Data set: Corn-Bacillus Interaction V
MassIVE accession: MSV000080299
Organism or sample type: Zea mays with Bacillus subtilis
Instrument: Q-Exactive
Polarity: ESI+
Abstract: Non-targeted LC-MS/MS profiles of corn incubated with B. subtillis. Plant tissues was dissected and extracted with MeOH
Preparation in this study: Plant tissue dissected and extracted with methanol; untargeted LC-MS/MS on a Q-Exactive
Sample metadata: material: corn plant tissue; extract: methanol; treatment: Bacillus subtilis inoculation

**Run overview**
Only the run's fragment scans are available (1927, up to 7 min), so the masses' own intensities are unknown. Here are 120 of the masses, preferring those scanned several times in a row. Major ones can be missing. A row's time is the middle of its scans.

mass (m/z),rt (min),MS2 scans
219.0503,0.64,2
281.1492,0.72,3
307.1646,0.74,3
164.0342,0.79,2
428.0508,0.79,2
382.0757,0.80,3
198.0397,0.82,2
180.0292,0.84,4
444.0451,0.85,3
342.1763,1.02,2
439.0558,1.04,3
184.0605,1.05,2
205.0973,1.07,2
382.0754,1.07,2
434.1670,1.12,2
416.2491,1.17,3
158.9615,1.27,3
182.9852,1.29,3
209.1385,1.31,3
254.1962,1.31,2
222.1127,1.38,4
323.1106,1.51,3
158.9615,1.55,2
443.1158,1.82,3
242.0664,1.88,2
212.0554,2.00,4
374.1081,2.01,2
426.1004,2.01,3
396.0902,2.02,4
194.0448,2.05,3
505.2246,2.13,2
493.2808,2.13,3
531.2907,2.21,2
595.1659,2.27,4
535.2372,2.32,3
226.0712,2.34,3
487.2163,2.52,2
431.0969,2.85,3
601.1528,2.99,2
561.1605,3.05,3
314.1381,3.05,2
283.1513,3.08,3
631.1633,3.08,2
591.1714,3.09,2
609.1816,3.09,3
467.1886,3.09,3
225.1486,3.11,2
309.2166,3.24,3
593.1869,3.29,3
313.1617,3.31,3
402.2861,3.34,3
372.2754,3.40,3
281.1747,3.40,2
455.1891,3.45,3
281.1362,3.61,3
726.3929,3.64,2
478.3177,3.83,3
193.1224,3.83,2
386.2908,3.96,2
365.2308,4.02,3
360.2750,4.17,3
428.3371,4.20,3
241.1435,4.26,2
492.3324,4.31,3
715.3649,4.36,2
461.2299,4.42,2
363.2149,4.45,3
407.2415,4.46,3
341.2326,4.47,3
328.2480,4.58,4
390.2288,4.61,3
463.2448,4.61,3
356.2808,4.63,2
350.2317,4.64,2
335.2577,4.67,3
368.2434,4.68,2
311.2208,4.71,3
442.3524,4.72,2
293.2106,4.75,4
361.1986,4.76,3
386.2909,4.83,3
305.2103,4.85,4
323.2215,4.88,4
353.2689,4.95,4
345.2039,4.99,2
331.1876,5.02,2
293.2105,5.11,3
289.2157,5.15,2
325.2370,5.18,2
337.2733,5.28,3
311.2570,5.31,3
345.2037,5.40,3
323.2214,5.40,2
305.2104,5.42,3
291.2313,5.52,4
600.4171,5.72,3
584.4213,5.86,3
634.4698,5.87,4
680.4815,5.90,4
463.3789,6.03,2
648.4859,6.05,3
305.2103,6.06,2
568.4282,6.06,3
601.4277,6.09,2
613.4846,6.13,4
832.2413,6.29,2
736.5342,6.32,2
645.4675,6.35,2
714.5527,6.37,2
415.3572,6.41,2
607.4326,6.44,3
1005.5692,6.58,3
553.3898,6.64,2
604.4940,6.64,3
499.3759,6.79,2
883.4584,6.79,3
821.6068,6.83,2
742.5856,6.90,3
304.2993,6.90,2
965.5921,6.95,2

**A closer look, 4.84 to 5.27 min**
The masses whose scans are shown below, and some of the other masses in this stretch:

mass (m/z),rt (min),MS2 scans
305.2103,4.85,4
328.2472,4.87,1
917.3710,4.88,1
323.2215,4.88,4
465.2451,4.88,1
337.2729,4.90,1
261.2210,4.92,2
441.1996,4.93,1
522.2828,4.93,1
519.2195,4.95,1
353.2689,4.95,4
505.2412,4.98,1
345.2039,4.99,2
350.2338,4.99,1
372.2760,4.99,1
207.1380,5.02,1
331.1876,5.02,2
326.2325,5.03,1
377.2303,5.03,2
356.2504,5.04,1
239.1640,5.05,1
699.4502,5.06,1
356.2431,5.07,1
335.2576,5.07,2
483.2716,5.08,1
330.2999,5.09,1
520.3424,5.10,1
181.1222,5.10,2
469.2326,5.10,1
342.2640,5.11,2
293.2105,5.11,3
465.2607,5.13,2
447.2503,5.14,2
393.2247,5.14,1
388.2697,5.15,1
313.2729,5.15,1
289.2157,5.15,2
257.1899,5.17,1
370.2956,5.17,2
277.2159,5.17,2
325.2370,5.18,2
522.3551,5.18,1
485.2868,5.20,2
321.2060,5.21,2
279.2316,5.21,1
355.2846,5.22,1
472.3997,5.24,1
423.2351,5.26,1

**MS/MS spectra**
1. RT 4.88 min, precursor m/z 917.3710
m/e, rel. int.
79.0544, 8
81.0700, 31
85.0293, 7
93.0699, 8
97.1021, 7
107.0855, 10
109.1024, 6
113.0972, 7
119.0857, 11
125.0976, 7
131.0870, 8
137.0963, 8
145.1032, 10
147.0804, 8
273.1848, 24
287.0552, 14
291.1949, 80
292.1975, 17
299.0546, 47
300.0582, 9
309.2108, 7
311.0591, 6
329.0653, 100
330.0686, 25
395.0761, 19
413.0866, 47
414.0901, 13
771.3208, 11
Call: By mass alone: 137.0963 C9H13O+, 119.0857 C9H11+, 107.0855 C8H11+, 97.1021 C7H13+, 93.0699 C7H9+, 85.0293 C4H5O2+, 81.0700 C6H9+, 79.0544 C6H7+.

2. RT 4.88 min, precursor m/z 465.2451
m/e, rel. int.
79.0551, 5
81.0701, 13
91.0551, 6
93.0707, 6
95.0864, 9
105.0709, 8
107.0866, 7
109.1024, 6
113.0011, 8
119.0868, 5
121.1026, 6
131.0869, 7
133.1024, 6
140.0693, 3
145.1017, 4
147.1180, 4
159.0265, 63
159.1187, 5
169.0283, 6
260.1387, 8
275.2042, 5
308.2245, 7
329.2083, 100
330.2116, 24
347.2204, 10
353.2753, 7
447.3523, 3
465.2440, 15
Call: Tentative composition C23H38NaO8+. Confidence 0.60.
Peak formulas, by exact mass: 79.0551: C6H7+ | 81.0701: C6H9+ | 91.0551: C7H7+ | 93.0707: C7H9+ | 95.0864: C7H11+ | 159.0265: C4H8NaO5+ | 329.2083: C19H30NaO3+ loss of C4H8O5 | 465.2440: C23H38NaO8+ precursor

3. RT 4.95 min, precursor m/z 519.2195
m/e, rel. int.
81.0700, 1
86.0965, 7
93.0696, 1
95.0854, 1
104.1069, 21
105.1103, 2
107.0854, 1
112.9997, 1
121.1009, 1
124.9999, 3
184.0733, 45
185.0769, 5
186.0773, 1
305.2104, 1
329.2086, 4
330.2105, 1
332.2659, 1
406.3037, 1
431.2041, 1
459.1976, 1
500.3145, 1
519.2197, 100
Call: By mass alone: 104.1069 C5H14NO+, 86.0965 C5H12N+. Commonly read as 104.1069 (choline), though other structures fit.

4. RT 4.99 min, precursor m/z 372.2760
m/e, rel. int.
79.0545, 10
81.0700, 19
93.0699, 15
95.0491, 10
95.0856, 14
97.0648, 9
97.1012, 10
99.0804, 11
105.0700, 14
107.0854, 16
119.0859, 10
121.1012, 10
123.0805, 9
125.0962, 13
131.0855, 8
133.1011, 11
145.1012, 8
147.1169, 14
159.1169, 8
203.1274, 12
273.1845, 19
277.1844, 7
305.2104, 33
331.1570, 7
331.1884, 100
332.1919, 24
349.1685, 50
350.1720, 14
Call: Tentative composition C20H38NO5+. Confidence 0.71.
Peak formulas, by exact mass: 79.0545: C6H7+ | 81.0700: C6H9+ | 93.0699: C7H9+ | 95.0491: C6H7O+ | 95.0856: C7H11+ | 97.0648: C6H9O+ | 97.1012: C7H13+ | 99.0804: C6H11O+ | 105.0700: C8H9+ | 107.0854: C8H11+ | 119.0859: C9H11+ | 123.0805: C8H11O+ | 125.0962: C8H13O+ | 131.0855: C10H11+ | 145.1012: C11H13+ | 147.1169: C11H15+ | 159.1169: C12H15+ | 203.1274: C10H19O4+ loss of C10H19NO | 273.1845: C18H25O2+ | 305.2104: C19H29O3+

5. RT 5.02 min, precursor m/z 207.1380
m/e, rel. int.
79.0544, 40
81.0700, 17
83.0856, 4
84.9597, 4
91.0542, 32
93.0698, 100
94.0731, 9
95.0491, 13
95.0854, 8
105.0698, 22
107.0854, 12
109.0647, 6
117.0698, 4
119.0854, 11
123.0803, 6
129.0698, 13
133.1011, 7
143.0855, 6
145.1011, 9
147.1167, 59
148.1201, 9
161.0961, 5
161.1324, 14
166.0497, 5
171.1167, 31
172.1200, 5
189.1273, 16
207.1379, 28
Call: Ion formula C13H19O2+; adduct and structure open. Confidence 1.00.
Peak formulas, by exact mass: 79.0544: C6H7+ loss of C7H12O2 | 81.0700: C6H9+ loss of C7H10O2 | 91.0542: C7H7+ loss of C6H12O2 | 93.0698: C7H9+ loss of C6H10O2 | 95.0491: C6H7O+ loss of C7H12O | 95.0854: C7H11+ loss of C6H8O2 | 105.0698: C8H9+ loss of C5H10O2 | 107.0854: C8H11+ loss of C5H8O2 | 109.0647: C7H9O+ loss of C6H10O | 119.0854: C9H11+ loss of C4H8O2 | 123.0803: C8H11O+ loss of C5H8O | 129.0698: C10H9+ | 143.0855: C11H11+ | 145.1011: C11H13+ loss of C2H6O2 | 147.1167: C11H15+ loss of C2H4O2 | 161.0961: C11H13O+ loss of C2H6O | 161.1324: C12H17+ loss of CH2O2 | 171.1167: C13H15+ loss of 2 H2O | 189.1273: C13H17O+ loss of H2O | 207.1379: C13H19O2+ precursor

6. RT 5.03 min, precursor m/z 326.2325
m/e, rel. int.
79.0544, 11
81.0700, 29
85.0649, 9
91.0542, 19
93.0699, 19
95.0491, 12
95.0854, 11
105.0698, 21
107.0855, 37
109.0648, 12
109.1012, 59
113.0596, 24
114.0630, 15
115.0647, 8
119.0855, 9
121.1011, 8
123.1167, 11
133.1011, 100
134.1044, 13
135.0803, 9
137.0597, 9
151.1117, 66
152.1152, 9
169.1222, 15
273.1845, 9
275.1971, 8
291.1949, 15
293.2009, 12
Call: C18H32NO4+; most likely C18H28O4 as [M+NH4]+. No structure assigned. Confidence 0.95.
Peak formulas, by exact mass: 79.0544: C6H7+ | 81.0700: C6H9+ | 85.0649: C5H9O+ | 91.0542: C7H7+ | 93.0699: C7H9+ | 95.0491: C6H7O+ | 95.0854: C7H11+ | 105.0698: C8H9+ | 107.0855: C8H11+ | 109.0648: C7H9O+ | 109.1012: C8H13+ | 113.0596: C6H9O2+ | 119.0855: C9H11+ | 123.1167: C9H15+ | 135.0803: C9H11O+ loss of C9H21NO3 | 137.0597: C8H9O2+ loss of C10H23NO2 | 151.1117: C10H15O+ loss of C8H17NO3 | 169.1222: C10H17O2+ loss of C8H15NO2 | 273.1845: C18H25O2+ loss of 2 H2O + NH3 | 291.1949: C18H27O3+ loss of H2O + NH3

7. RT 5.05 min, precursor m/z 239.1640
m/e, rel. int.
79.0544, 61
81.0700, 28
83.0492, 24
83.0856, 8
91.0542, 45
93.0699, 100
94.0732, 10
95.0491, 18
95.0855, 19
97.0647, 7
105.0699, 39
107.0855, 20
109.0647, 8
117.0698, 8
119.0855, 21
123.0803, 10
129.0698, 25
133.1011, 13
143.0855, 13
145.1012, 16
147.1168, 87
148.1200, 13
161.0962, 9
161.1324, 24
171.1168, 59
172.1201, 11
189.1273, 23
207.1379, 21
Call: C14H23O3+; most likely C14H22O3 as [M+H]+. No structure assigned. Confidence 0.75.
Peak formulas, by exact mass: 79.0544: C6H7+ loss of C8H16O3 | 81.0700: C6H9+ loss of C8H14O3 | 83.0492: C5H7O+ loss of C9H16O2 | 83.0856: C6H11+ loss of C8H12O3 | 91.0542: C7H7+ loss of C7H16O3 | 93.0699: C7H9+ loss of C7H14O3 | 95.0491: C6H7O+ loss of C8H16O2 | 95.0855: C7H11+ loss of C7H12O3 | 97.0647: C6H9O+ loss of C8H14O2 | 105.0699: C8H9+ loss of C6H14O3 | 107.0855: C8H11+ loss of C6H12O3 | 109.0647: C7H9O+ loss of C7H14O2 | 117.0698: C9H9+ | 119.0855: C9H11+ loss of C5H12O3 | 123.0803: C8H11O+ loss of C6H12O2 | 129.0698: C10H9+ | 143.0855: C11H11+ | 145.1012: C11H13+ | 147.1168: C11H15+ loss of C3H8O3 | 161.0962: C11H13O+ | 161.1324: C12H17+ loss of C2H6O3 | 171.1168: C13H15+ | 189.1273: C13H17O+ | 207.1379: C13H19O2+ loss of CH4O

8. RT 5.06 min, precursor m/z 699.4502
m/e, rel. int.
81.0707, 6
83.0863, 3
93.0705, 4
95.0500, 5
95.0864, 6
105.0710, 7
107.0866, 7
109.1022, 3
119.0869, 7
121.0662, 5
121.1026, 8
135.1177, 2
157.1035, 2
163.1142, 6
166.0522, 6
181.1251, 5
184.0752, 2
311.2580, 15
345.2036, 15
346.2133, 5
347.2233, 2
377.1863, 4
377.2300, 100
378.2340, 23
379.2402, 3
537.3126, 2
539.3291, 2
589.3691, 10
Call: By mass alone: 95.0864 C7H11+, 81.0707 C6H9+.

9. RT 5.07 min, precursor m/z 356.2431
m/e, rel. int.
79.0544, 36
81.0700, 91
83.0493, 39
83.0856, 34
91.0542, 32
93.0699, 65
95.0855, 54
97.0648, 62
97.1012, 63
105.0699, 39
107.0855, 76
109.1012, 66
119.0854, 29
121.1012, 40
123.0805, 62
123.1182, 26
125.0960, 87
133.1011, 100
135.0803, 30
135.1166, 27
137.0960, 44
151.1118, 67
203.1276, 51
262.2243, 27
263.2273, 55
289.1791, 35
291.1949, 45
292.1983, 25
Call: Tentative composition C19H34NO5+. Confidence 0.83.
Peak formulas, by exact mass: 79.0544: C6H7+ | 81.0700: C6H9+ | 83.0493: C5H7O+ | 83.0856: C6H11+ | 91.0542: C7H7+ | 93.0699: C7H9+ | 95.0855: C7H11+ | 97.0648: C6H9O+ | 97.1012: C7H13+ | 105.0699: C8H9+ | 107.0855: C8H11+ | 109.1012: C8H13+ | 119.0854: C9H11+ | 123.0805: C8H11O+ | 125.0960: C8H13O+ | 135.0803: C9H11O+ | 135.1166: C10H15+ | 137.0960: C9H13O+ | 151.1118: C10H15O+ | 203.1276: C10H19O4+ loss of C9H15NO | 289.1791: C18H25O3+ | 291.1949: C18H27O3+

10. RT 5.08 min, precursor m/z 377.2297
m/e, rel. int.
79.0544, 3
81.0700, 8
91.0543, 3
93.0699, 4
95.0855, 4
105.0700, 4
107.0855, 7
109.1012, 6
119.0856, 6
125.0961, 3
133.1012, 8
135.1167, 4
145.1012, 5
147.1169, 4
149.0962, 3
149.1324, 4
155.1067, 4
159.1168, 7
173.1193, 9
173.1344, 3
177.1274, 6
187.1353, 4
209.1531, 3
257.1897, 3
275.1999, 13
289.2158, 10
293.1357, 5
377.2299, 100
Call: C20H34NaO5+; most likely C20H34O5 as [M+Na]+. No structure assigned. Confidence 0.96.
Peak formulas, by exact mass: 79.0544: C6H7+ | 81.0700: C6H9+ | 91.0543: C7H7+ | 93.0699: C7H9+ | 95.0855: C7H11+ | 105.0700: C8H9+ | 107.0855: C8H11+ | 109.1012: C8H13+ | 119.0856: C9H11+ | 125.0961: C8H13O+ | 135.1167: C10H15+ | 145.1012: C11H13+ | 147.1169: C11H15+ | 149.0962: C10H13O+ | 149.1324: C11H17+ | 155.1067: C9H15O2+ | 159.1168: C12H15+ | 177.1274: C12H17O+ | 209.1531: C13H21O2+ loss of C7H13NaO3 | 257.1897: C18H25O+ | 275.1999: C18H27O2+ | 289.2158: C19H29O2+ | 293.1357: C14H22NaO5+ loss of C6H12 | 377.2299: C20H34NaO5+ precursor

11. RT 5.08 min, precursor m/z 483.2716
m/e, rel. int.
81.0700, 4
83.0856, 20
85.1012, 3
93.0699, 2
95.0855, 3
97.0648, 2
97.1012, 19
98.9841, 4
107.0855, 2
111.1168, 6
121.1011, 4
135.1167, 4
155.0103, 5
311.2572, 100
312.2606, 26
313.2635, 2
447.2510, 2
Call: C22H44O9P+; most likely C22H43O9P as [M+H]+. No structure assigned. Confidence 0.97. Likely class: Glycerophospholipids.
Peak formulas, by exact mass: 81.0700: C6H9+ | 83.0856: C6H11+ | 97.1012: C7H13+ | 111.1168: C8H15+ | 155.0103: C3H8O5P+ | 311.2572: C19H35O3+ loss of C3H9O6P

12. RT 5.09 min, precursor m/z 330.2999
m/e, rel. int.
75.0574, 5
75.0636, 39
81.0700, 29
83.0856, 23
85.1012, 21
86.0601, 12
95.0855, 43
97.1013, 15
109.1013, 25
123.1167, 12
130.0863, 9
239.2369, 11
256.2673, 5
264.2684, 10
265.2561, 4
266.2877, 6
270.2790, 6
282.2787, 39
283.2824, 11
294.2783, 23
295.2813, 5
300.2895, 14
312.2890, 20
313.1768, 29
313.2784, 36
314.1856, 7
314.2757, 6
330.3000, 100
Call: Ion formula C19H40NO3+; adduct and structure open. Confidence 0.99.
Peak formulas, by exact mass: 81.0700: C6H9+ | 83.0856: C6H11+ | 85.1012: C6H13+ | 86.0601: C4H8NO+ | 95.0855: C7H11+ | 97.1013: C7H13+ | 109.1013: C8H13+ | 123.1167: C9H15+ | 130.0863: C6H12NO2+ | 239.2369: C16H31O+ loss of C3H9NO2 | 264.2684: C18H34N+ | 270.2790: C17H36NO+ loss of C2H4O2 | 282.2787: C18H36NO+ loss of CH4O2 | 294.2783: C19H36NO+ loss of 2 H2O | 300.2895: C18H38NO2+ loss of CH2O | 312.2890: C19H38NO2+ loss of H2O | 330.3000: C19H40NO3+ precursor

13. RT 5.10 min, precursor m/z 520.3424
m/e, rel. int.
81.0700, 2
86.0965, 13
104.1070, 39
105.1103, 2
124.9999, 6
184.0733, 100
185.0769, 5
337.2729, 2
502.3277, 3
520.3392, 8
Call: lysophosphatidylcholine; LPC 18:2; C26H50NO7P; [M+H]+. The chain is known only by its carbons and double bonds.
Peak formulas, by exact mass: 86.0965: C5H12N+ | 104.1070: C5H14NO+ | 124.9999: C2H6O4P+ | 184.0733: C5H15NO4P+ | 520.3392: C26H51NO7P+ precursor

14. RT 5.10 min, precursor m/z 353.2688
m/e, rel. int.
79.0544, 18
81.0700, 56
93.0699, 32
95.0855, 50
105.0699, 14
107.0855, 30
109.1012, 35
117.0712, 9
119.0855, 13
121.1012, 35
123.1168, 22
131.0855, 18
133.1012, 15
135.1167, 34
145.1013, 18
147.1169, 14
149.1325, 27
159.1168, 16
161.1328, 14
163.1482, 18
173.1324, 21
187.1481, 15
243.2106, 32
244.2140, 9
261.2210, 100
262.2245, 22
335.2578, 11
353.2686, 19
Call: Ion formula C21H37O4+; adduct and structure open. Confidence 1.00. Likely class: Fatty Acyls.
Peak formulas, by exact mass: 79.0544: C6H7+ | 81.0700: C6H9+ | 93.0699: C7H9+ | 95.0855: C7H11+ | 105.0699: C8H9+ | 107.0855: C8H11+ | 109.1012: C8H13+ | 119.0855: C9H11+ | 123.1168: C9H15+ | 131.0855: C10H11+ | 135.1167: C10H15+ | 145.1013: C11H13+ | 147.1169: C11H15+ | 149.1325: C11H17+ | 159.1168: C12H15+ | 161.1328: C12H17+ loss of C9H20O4 | 163.1482: C12H19+ loss of C9H18O4 | 173.1324: C13H17+ | 187.1481: C14H19+ | 243.2106: C18H27+ | 261.2210: C18H29O+ loss of C3H8O3 | 335.2578: C21H35O3+ loss of H2O | 353.2686: C21H37O4+ precursor

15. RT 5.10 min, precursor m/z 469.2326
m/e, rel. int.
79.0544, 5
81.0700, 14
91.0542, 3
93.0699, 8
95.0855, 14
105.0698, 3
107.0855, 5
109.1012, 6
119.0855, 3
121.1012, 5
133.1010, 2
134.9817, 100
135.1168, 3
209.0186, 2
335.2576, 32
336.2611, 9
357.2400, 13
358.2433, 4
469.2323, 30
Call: C22H39NaO7P+; most likely C22H39O7P as [M+Na]+. No structure assigned. Confidence 0.98.
Peak formulas, by exact mass: 79.0544: C6H7+ | 81.0700: C6H9+ | 93.0699: C7H9+ | 95.0855: C7H11+ | 107.0855: C8H11+ | 109.1012: C8H13+ | 134.9817: CH5NaO4P+ | 469.2323: C22H39NaO7P+ precursor

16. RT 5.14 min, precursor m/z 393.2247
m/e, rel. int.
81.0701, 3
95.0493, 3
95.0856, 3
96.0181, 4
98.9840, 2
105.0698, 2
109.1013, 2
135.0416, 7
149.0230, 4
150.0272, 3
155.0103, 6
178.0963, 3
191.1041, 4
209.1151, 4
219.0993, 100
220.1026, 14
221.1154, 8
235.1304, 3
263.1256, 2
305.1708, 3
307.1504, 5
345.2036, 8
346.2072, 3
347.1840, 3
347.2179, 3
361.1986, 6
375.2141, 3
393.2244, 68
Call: C20H34NaO6+; most likely C20H34O6 as [M+Na]+. No structure assigned. Confidence 0.98.
Peak formulas, by exact mass: 135.0416: C6H8NaO2+ | 209.1151: C10H18NaO3+ loss of C10H16O3 | 219.0993: C11H16NaO3+ loss of C9H18O3 | 221.1154: C11H18NaO3+ loss of C9H16O3 | 307.1504: C15H24NaO5+ loss of C5H10O | 345.2036: C19H30NaO4+ loss of CH4O2 | 361.1986: C19H30NaO5+ loss of CH4O | 393.2244: C20H34NaO6+ precursor

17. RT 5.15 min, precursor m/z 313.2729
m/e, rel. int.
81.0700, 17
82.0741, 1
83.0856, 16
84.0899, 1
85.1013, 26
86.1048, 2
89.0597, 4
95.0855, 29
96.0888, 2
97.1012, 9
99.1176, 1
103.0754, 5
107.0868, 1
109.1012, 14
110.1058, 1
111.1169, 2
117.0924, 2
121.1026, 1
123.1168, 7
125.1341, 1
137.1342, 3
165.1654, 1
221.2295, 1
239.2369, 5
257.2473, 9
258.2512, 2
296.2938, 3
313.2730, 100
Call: Ion formula C19H37O3+; adduct and structure open. Confidence 1.00. Likely class: Glycerolipids. Possibly formed in the source.
Peak formulas, by exact mass: 81.0700: C6H9+ | 83.0856: C6H11+ | 85.1013: C6H13+ | 95.0855: C7H11+ | 97.1012: C7H13+ | 103.0754: C5H11O2+ | 109.1012: C8H13+ | 111.1169: C8H15+ | 123.1168: C9H15+ loss of C10H22O3 | 239.2369: C16H31O+ loss of C3H6O2 | 257.2473: C16H33O2+ loss of C3H4O | 313.2730: C19H37O3+ precursor

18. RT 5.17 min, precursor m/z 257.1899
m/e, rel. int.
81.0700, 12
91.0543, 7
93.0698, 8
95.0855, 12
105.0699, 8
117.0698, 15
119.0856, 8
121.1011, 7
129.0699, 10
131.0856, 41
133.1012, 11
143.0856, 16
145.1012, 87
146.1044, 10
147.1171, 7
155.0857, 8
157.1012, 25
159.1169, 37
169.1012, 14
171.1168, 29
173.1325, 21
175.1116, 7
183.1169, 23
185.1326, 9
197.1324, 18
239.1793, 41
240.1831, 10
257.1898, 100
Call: Ion formula C18H25O+; adduct and structure open. Confidence 1.00.
Peak formulas, by exact mass: 81.0700: C6H9+ loss of C12H16O | 91.0543: C7H7+ loss of C11H18O | 93.0698: C7H9+ loss of C11H16O | 95.0855: C7H11+ loss of C11H14O | 105.0699: C8H9+ loss of C10H16O | 117.0698: C9H9+ loss of C9H16O | 119.0856: C9H11+ loss of C9H14O | 129.0699: C10H9+ loss of C8H16O | 131.0856: C10H11+ loss of C8H14O | 143.0856: C11H11+ loss of C7H14O | 145.1012: C11H13+ loss of C7H12O | 147.1171: C11H15+ loss of C7H10O | 155.0857: C12H11+ loss of C6H14O | 157.1012: C12H13+ loss of C6H12O | 159.1169: C12H15+ loss of C6H10O | 169.1012: C13H13+ loss of C5H12O | 171.1168: C13H15+ loss of C5H10O | 173.1325: C13H17+ loss of C5H8O | 175.1116: C12H15O+ loss of C6H10 | 183.1169: C14H15+ loss of C4H10O | 185.1326: C14H17+ loss of C4H8O | 197.1324: C15H17+ loss of C3H8O | 239.1793: C18H23+ loss of H2O | 257.1898: C18H25O+ precursor

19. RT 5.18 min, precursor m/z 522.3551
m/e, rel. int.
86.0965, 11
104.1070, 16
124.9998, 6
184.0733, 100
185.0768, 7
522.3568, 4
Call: LPC 18:1, C26H52NO7P, [M+H]+; lysophosphatidylcholine by its class-specific fragments.
Peak formulas, by exact mass: 86.0965: C5H12N+ | 104.1070: C5H14NO+ | 124.9998: C2H6O4P+ | 184.0733: C5H15NO4P+ | 522.3568: C26H53NO7P+ precursor

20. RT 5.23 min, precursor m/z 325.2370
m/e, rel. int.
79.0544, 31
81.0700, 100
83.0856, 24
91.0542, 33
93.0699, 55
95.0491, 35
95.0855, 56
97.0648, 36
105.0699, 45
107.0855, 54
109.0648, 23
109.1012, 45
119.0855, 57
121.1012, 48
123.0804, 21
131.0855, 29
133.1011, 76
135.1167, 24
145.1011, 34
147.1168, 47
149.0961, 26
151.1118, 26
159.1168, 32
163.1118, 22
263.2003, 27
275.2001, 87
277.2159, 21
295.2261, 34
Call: Ion formula C19H33O4+; adduct and structure open. Confidence 1.00.
Peak formulas, by exact mass: 79.0544: C6H7+ | 81.0700: C6H9+ | 83.0856: C6H11+ | 91.0542: C7H7+ | 93.0699: C7H9+ | 95.0491: C6H7O+ | 95.0855: C7H11+ | 97.0648: C6H9O+ | 105.0699: C8H9+ | 107.0855: C8H11+ | 109.0648: C7H9O+ | 109.1012: C8H13+ | 119.0855: C9H11+ | 123.0804: C8H11O+ | 131.0855: C10H11+ | 135.1167: C10H15+ loss of C9H18O4 | 145.1011: C11H13+ | 147.1168: C11H15+ loss of C8H18O4 | 149.0961: C10H13O+ loss of C9H20O3 | 151.1118: C10H15O+ loss of C9H18O3 | 159.1168: C12H15+ | 163.1118: C11H15O+ loss of C8H18O3 | 263.2003: C17H27O2+ loss of C2H6O2 | 275.2001: C18H27O2+ | 277.2159: C18H29O2+ loss of CH4O2 | 295.2261: C18H31O3+ loss of CH2O

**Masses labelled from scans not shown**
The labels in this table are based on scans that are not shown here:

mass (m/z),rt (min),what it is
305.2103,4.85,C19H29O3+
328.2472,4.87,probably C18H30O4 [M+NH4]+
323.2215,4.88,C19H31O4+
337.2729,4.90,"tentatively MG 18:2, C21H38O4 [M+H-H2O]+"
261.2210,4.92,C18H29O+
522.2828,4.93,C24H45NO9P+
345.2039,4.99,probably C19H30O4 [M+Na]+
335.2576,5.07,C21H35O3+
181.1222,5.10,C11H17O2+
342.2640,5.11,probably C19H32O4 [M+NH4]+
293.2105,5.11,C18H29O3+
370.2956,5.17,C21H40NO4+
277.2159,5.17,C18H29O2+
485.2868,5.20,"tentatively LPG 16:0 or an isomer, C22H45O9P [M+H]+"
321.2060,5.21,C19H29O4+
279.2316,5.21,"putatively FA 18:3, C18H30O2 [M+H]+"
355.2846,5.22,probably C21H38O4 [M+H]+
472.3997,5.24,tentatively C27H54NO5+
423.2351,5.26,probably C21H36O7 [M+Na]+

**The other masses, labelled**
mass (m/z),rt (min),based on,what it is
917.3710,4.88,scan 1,unassigned
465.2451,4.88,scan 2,tentatively C23H38NaO8+
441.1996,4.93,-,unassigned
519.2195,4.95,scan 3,unassigned
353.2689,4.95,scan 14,C21H37O4+
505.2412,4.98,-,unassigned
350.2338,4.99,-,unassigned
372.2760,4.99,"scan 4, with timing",probably [M+NH4]+ of the molecule that gives 377.2303 (C20H34O5)
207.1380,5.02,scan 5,C13H19O2+
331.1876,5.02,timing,probably [M+Na]+ of the molecule that gives 326.2325 (C18H28O4)
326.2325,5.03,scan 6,probably C18H28O4 [M+NH4]+
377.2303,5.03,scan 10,probably C20H34O5 [M+Na]+
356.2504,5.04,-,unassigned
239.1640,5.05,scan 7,probably C14H22O3 [M+H]+
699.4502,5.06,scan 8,unassigned
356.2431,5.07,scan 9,tentatively C19H34NO5+
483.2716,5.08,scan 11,probably C22H43O9P [M+H]+
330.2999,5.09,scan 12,C19H40NO3+
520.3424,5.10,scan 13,"LPC 18:2, C26H50NO7P [M+H]+"
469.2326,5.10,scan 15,probably C22H39O7P [M+Na]+
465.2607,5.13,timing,probably [M+H-H2O]+ of the molecule that gives 483.2716 (C22H43O9P)
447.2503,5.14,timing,probably [M+H]+ of the molecule that gives 469.2326 (C22H39O7P)
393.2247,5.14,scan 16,probably C20H34O6 [M+Na]+
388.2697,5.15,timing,probably [M+NH4]+ of the molecule that gives 393.2247 (C20H34O6)
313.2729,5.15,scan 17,C19H37O3+
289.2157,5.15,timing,probably [M+H-2H2O]+ of the molecule that gives 342.2640 (C19H32O4)
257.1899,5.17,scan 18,C18H25O+
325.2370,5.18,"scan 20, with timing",probably [M+H]+ of the molecule that gives 342.2640 (C19H32O4)
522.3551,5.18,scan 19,"LPC 18:1, C26H52NO7P [M+H]+"

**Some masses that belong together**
- At 5.03 min, 2 masses probably come from one molecule, C18H28O4: 326.2325 [M+NH4]+ and 331.1876 [M+Na]+.
- At 5.03 min, 2 masses probably come from one molecule, C20H34O5: 377.2303 [M+Na]+ and 372.2760 [M+NH4]+.
- At 5.08 min, 2 masses probably come from one molecule, C22H43O9P: 483.2716 [M+H]+ and 465.2607 [M+H-H2O]+.
- At 5.10 min, 2 masses probably come from one molecule, C22H39O7P: 469.2326 [M+Na]+ and 447.2503 [M+H]+.
- At 5.11 min, 3 masses probably come from one molecule, C19H32O4: 342.2640 [M+NH4]+, 325.2370 [M+H]+ and 289.2157 [M+H-2H2O]+.
- At 5.14 min, 2 masses probably come from one molecule, C20H34O6: 393.2247 [M+Na]+ and 388.2697 [M+NH4]+.